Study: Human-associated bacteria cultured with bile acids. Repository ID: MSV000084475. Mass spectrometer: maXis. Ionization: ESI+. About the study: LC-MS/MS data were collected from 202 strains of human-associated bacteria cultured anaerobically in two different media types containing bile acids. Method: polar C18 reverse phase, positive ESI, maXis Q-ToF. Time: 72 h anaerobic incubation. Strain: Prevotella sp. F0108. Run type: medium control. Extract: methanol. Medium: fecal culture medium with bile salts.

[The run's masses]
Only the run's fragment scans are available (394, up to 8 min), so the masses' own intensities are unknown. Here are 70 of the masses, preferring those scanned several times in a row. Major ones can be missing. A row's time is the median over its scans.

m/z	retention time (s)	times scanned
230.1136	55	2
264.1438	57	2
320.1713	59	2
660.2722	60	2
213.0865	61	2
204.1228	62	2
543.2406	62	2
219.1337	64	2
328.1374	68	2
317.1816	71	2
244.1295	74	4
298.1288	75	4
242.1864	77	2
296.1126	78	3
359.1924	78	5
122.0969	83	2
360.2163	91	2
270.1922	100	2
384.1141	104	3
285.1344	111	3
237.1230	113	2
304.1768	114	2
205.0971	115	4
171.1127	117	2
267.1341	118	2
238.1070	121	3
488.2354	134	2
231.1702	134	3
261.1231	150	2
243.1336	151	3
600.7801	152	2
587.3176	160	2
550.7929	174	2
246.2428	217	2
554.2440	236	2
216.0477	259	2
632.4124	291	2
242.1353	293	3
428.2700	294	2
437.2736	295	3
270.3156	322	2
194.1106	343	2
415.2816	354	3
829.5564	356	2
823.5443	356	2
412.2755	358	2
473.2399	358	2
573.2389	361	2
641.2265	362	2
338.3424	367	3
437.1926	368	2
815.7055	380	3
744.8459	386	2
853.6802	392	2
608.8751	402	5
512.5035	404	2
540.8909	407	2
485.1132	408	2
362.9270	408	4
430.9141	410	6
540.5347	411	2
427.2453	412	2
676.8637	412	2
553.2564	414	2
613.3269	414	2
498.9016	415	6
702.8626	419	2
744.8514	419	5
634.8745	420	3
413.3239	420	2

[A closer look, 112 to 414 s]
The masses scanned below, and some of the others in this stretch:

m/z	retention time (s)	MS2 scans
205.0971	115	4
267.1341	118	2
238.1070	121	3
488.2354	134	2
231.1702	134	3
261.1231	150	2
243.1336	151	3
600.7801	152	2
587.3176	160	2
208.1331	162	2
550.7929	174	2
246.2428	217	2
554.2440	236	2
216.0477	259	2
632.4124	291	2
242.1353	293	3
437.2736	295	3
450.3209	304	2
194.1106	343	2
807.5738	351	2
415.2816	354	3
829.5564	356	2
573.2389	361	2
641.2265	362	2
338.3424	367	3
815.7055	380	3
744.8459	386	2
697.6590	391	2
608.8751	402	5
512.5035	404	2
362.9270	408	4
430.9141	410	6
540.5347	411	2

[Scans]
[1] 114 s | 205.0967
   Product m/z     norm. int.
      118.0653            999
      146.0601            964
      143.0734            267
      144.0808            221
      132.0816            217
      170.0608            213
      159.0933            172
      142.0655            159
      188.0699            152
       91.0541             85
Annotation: Putatively Tryptophan (C11H12N2O2, [M+H]+): NC(Cc1c[nH]c2ccccc12)C(=O)O Stereochemistry is not determined.
Peak formulas, by exact mass:
m/z 118.0653 C8H8N+ (C3H5NO2 lost)
m/z 132.0816 C9H10N+ (C2H3NO2 lost)
m/z 142.0655 C10H8N+ (CH5NO2 lost)
m/z 143.0734 C10H9N+•
m/z 144.0808 C10H10N+ (CH3NO2 lost)
m/z 146.0601 C9H8NO+ (C2H5NO lost)
m/z 170.0608 C11H8NO+ (H2O + NH3 lost)
m/z 188.0699 C11H10NO2+ (NH3 lost)

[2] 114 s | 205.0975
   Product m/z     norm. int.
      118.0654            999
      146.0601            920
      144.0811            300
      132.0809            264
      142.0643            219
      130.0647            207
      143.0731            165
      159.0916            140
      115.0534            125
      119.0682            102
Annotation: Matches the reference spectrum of Tryptophan. Formula C11H12N2O2, ion [M+H]+, structure NC(Cc1c[nH]c2ccccc12)C(=O)O. Isomers are not excluded.
Peak formulas, by exact mass:
m/z 115.0534 C9H7+ (C2H6N2O2 lost)
m/z 118.0654 C8H8N+ (C3H5NO2 lost)
m/z 130.0647 C9H8N+ indolylmethyl (quinolinium)
m/z 132.0809 C9H10N+ (C2H3NO2 lost)
m/z 142.0643 C10H8N+ (CH5NO2 lost)
m/z 143.0731 C10H9N+•
m/z 144.0811 C10H10N+ (CH3NO2 lost)
m/z 146.0601 C9H8NO+ (C2H5NO lost)
m/z 159.0916 C10H11N2+ tryptophan immonium

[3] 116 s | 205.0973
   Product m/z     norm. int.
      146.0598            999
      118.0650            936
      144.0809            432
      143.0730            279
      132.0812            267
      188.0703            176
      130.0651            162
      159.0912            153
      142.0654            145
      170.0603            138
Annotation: Level 2: Tryptophan | C11H12N2O2 | [M+H]+ | c1cccc2c(CC(N)C(=O)O)c[nH]c12. Belongs to Organoheterocyclic compounds / Indoles and derivatives.
Peak formulas, by exact mass:
m/z 118.0650 C8H8N+ (C3H5NO2 lost)
m/z 130.0651 C9H8N+ indolylmethyl (quinolinium)
m/z 132.0812 C9H10N+ (C2H3NO2 lost)
m/z 142.0654 C10H8N+ (CH5NO2 lost)
m/z 143.0730 C10H9N+•
m/z 144.0809 C10H10N+ (CH3NO2 lost)
m/z 146.0598 C9H8NO+ (C2H5NO lost)
m/z 159.0912 C10H11N2+ tryptophan immonium
m/z 170.0603 C11H8NO+ (H2O + NH3 lost)
m/z 188.0703 C11H10NO2+ (NH3 lost)

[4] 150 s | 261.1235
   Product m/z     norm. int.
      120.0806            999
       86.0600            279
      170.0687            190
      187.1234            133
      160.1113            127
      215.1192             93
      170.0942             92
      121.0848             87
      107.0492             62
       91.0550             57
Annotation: C14H17N2O3+; most likely C14H16N2O3 as [M+H]+. No structure assigned. Class: Carboxylic acids and derivatives.
Chance of each structure for C14H16N2O3 [M+H]+:
cyclo(Phe-4-Hyp), O=C1C(Cc2ccccc2)N=C(O)C2CC(O)CN12: 0.48
cyclo(-L-Phe-D-6-Hyp), O=C1C(Cc2ccccc2)N=C(O)C2(O)CCCN12: 0.16
3S-hydroxylcyclo(S-Pro-S-Phe), O=C1NC(Cc2ccccc2)C(=O)N2C(O)CCC12: 0.04
O=C1NC(Cc2ccccc2)C(=O)N2CCC(O)C12: 0.03
not listed: 0.29
Peak formulas, by exact mass:
m/z 86.0600 C4H8NO+
m/z 91.0550 C7H7+
m/z 107.0492 C7H7O+
m/z 120.0806 C8H10N+
m/z 160.1113 C11H14N+
m/z 170.0687 C7H10N2O3+•
m/z 187.1234 C12H15N2+ (C2H2O3 lost)

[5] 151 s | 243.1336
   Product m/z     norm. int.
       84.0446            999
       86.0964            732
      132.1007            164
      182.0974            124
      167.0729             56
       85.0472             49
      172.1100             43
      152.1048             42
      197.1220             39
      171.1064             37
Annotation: The ion is C11H19N2O4+. Class: Carboxylic acids and derivatives.
Chance of each structure for C11H18N2O4 [M+H]+:
Pyroglutamylleucine, CC(C)CC(NC(=O)C1CCC(=O)N1)C(=O)O: 0.22
PyroglutamylIsoleucine, CCC(C)C(NC(=O)C1CCC(=O)N1)C(=O)O: 0.07
not listed: 0.71
Peak formulas, by exact mass:
m/z 84.0446 C4H6NO+
m/z 86.0964 C5H12N+

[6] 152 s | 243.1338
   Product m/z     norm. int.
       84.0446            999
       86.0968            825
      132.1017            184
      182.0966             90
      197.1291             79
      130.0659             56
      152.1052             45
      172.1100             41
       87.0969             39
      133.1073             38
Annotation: The ion is C11H19N2O4+. Class: Carboxylic acids and derivatives.
Peak formulas, by exact mass:
m/z 84.0446 C4H6NO+
m/z 86.0968 C5H12N+
m/z 130.0659 C9H8N+
m/z 132.1017 C6H14NO2+
m/z 197.1291 C10H17N2O2+ (CH2O2 lost)

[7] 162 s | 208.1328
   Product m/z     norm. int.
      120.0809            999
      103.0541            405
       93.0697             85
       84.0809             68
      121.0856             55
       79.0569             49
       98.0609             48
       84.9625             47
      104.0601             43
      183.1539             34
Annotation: The ion is C12H18NO2+.
Peak formulas, by exact mass:
m/z 84.0809 C5H10N+
m/z 93.0697 C7H9+
m/z 98.0609 C5H8NO+
m/z 103.0541 C8H7+
m/z 120.0809 C8H10N+ (C4H8O2 lost)

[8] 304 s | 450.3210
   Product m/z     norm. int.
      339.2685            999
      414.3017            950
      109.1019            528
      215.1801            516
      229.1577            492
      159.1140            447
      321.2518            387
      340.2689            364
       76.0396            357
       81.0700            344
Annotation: [M+H]+ of C26H43NO5. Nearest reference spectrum glycodeoxycholic acid, CC12C(O)CC3C(CCC4CC(O)CCC43C)C1CCC2C(C)CCC(=O)NCC(=O)O; the fit is partial, so an isomer is as likely. Could also be Glycoursodeoxycholic acid (CC(CCC(=O)NCC(=O)O)C1CCC2C3C(O)CC4CC(O)CCC4(C)C3CCC12C). Compound class: Lipids and lipid-like molecules / Steroids and steroid derivatives.
Peak formulas, by exact mass:
m/z 76.0396 C2H6NO2+
m/z 81.0700 C6H9+
m/z 109.1019 C8H13+
m/z 215.1801 C16H23+
m/z 229.1577 C16H21O+
m/z 339.2685 C24H35O+
m/z 414.3017 C26H40NO3+ (2 H2O lost)

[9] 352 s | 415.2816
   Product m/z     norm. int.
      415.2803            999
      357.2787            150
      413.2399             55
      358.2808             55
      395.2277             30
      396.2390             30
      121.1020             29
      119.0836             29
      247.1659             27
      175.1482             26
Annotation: [M+Na]+ of C24H40O4: ChenoDeoxyCholic acid, CC(CCC(=O)O)C1CCC2C3C(O)CC4CC(O)CCC4(C)C3CCC12C, or an isomer much like it. Class: Steroids and steroid derivatives.
Peak formulas, by exact mass:
m/z 121.1020 C9H13+
m/z 175.1482 C13H19+
m/z 247.1659 C14H24NaO2+
m/z 357.2787 C24H37O2+
m/z 415.2803 precursor

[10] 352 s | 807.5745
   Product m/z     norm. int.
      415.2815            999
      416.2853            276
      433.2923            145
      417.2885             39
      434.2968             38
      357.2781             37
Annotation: Elutes with scan 9, and the two masses fit one molecule, C24H40O4, as [M+Na]+ there and [2M+Na]+ here. That would make the ion C48H80NaO8+.
Peak formulas, by exact mass:
m/z 415.2815 C24H40NaO4+

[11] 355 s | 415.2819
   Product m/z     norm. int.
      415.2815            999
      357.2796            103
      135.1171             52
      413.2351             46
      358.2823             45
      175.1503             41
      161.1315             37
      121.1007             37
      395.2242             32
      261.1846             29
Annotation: [M+Na]+ of C24H40O4: ChenoDeoxyCholic acid, CC(CCC(=O)O)C1CCC2C3C(O)CC4CC(O)CCC4(C)C3CCC12C, or an isomer much like it. Class: Steroids and steroid derivatives.
Peak formulas, by exact mass:
m/z 121.1007 C9H13+
m/z 135.1171 C10H15+
m/z 161.1315 C12H17+
m/z 261.1846 C17H25O2+
m/z 357.2796 C24H37O2+
m/z 415.2815 precursor

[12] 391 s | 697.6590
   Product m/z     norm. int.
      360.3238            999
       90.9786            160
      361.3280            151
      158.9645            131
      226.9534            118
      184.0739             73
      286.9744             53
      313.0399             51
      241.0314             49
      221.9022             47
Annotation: The ion is C44H86N2NaO2+.
Peak formulas, by exact mass:
m/z 90.9786 C3NaO2+
m/z 360.3238 C22H43NNaO+

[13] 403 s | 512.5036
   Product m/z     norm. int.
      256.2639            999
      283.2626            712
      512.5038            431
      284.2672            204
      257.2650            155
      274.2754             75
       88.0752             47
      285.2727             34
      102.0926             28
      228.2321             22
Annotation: The ion is C32H66NO3+.
Peak formulas, by exact mass:
m/z 88.0752 C4H10NO+
m/z 256.2639 C16H34NO+
m/z 274.2754 C16H36NO2+
m/z 283.2626 C18H35O2+
m/z 512.5038 precursor

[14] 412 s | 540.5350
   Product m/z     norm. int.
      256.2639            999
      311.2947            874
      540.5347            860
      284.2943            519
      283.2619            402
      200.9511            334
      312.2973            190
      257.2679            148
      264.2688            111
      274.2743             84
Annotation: The ion is C34H70NO3+.
Peak formulas, by exact mass:
m/z 256.2639 C16H34NO+
m/z 264.2688 C18H34N+
m/z 274.2743 C16H36NO2+
m/z 283.2619 C18H35O2+
m/z 284.2943 C18H38NO+
m/z 311.2947 C20H39O2+
m/z 540.5347 precursor

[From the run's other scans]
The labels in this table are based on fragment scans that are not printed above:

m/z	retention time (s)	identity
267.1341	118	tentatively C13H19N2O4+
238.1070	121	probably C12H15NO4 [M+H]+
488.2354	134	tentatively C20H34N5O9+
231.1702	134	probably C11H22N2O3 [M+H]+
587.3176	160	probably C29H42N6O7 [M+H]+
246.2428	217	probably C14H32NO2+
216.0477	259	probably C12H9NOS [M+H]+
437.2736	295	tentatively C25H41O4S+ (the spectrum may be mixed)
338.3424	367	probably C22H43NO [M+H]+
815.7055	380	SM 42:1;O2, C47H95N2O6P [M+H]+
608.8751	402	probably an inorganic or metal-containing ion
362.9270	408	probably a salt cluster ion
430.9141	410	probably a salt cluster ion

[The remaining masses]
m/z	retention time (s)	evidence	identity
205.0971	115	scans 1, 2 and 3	putatively Tryptophan, C11H12N2O2 [M+H]+
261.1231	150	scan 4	probably C14H16N2O3 [M+H]+
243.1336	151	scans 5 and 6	C11H19N2O4+
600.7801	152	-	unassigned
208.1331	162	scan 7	C12H18NO2+
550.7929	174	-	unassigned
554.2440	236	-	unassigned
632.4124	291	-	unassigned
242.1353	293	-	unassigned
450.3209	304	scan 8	tentatively glycodeoxycholic acid or an isomer, C26H43NO5 [M+H]+
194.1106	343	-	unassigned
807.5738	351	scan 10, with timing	probably [2M+Na]+ of the molecule that gives 415.2816 (ChenoDeoxyCholic acid or an isomer)
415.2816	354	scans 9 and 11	ChenoDeoxyCholic acid or an isomer, C24H40O4 [M+Na]+
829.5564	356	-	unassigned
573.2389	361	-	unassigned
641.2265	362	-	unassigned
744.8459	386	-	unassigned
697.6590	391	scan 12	C44H86N2NaO2+
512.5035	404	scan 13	C32H66NO3+
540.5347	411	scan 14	C34H70NO3+

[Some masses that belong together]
- At 354 s, 2 masses probably come from one molecule, ChenoDeoxyCholic acid or an isomer (C24H40O4): 415.2816 [M+Na]+ and 807.5738 [2M+Na]+.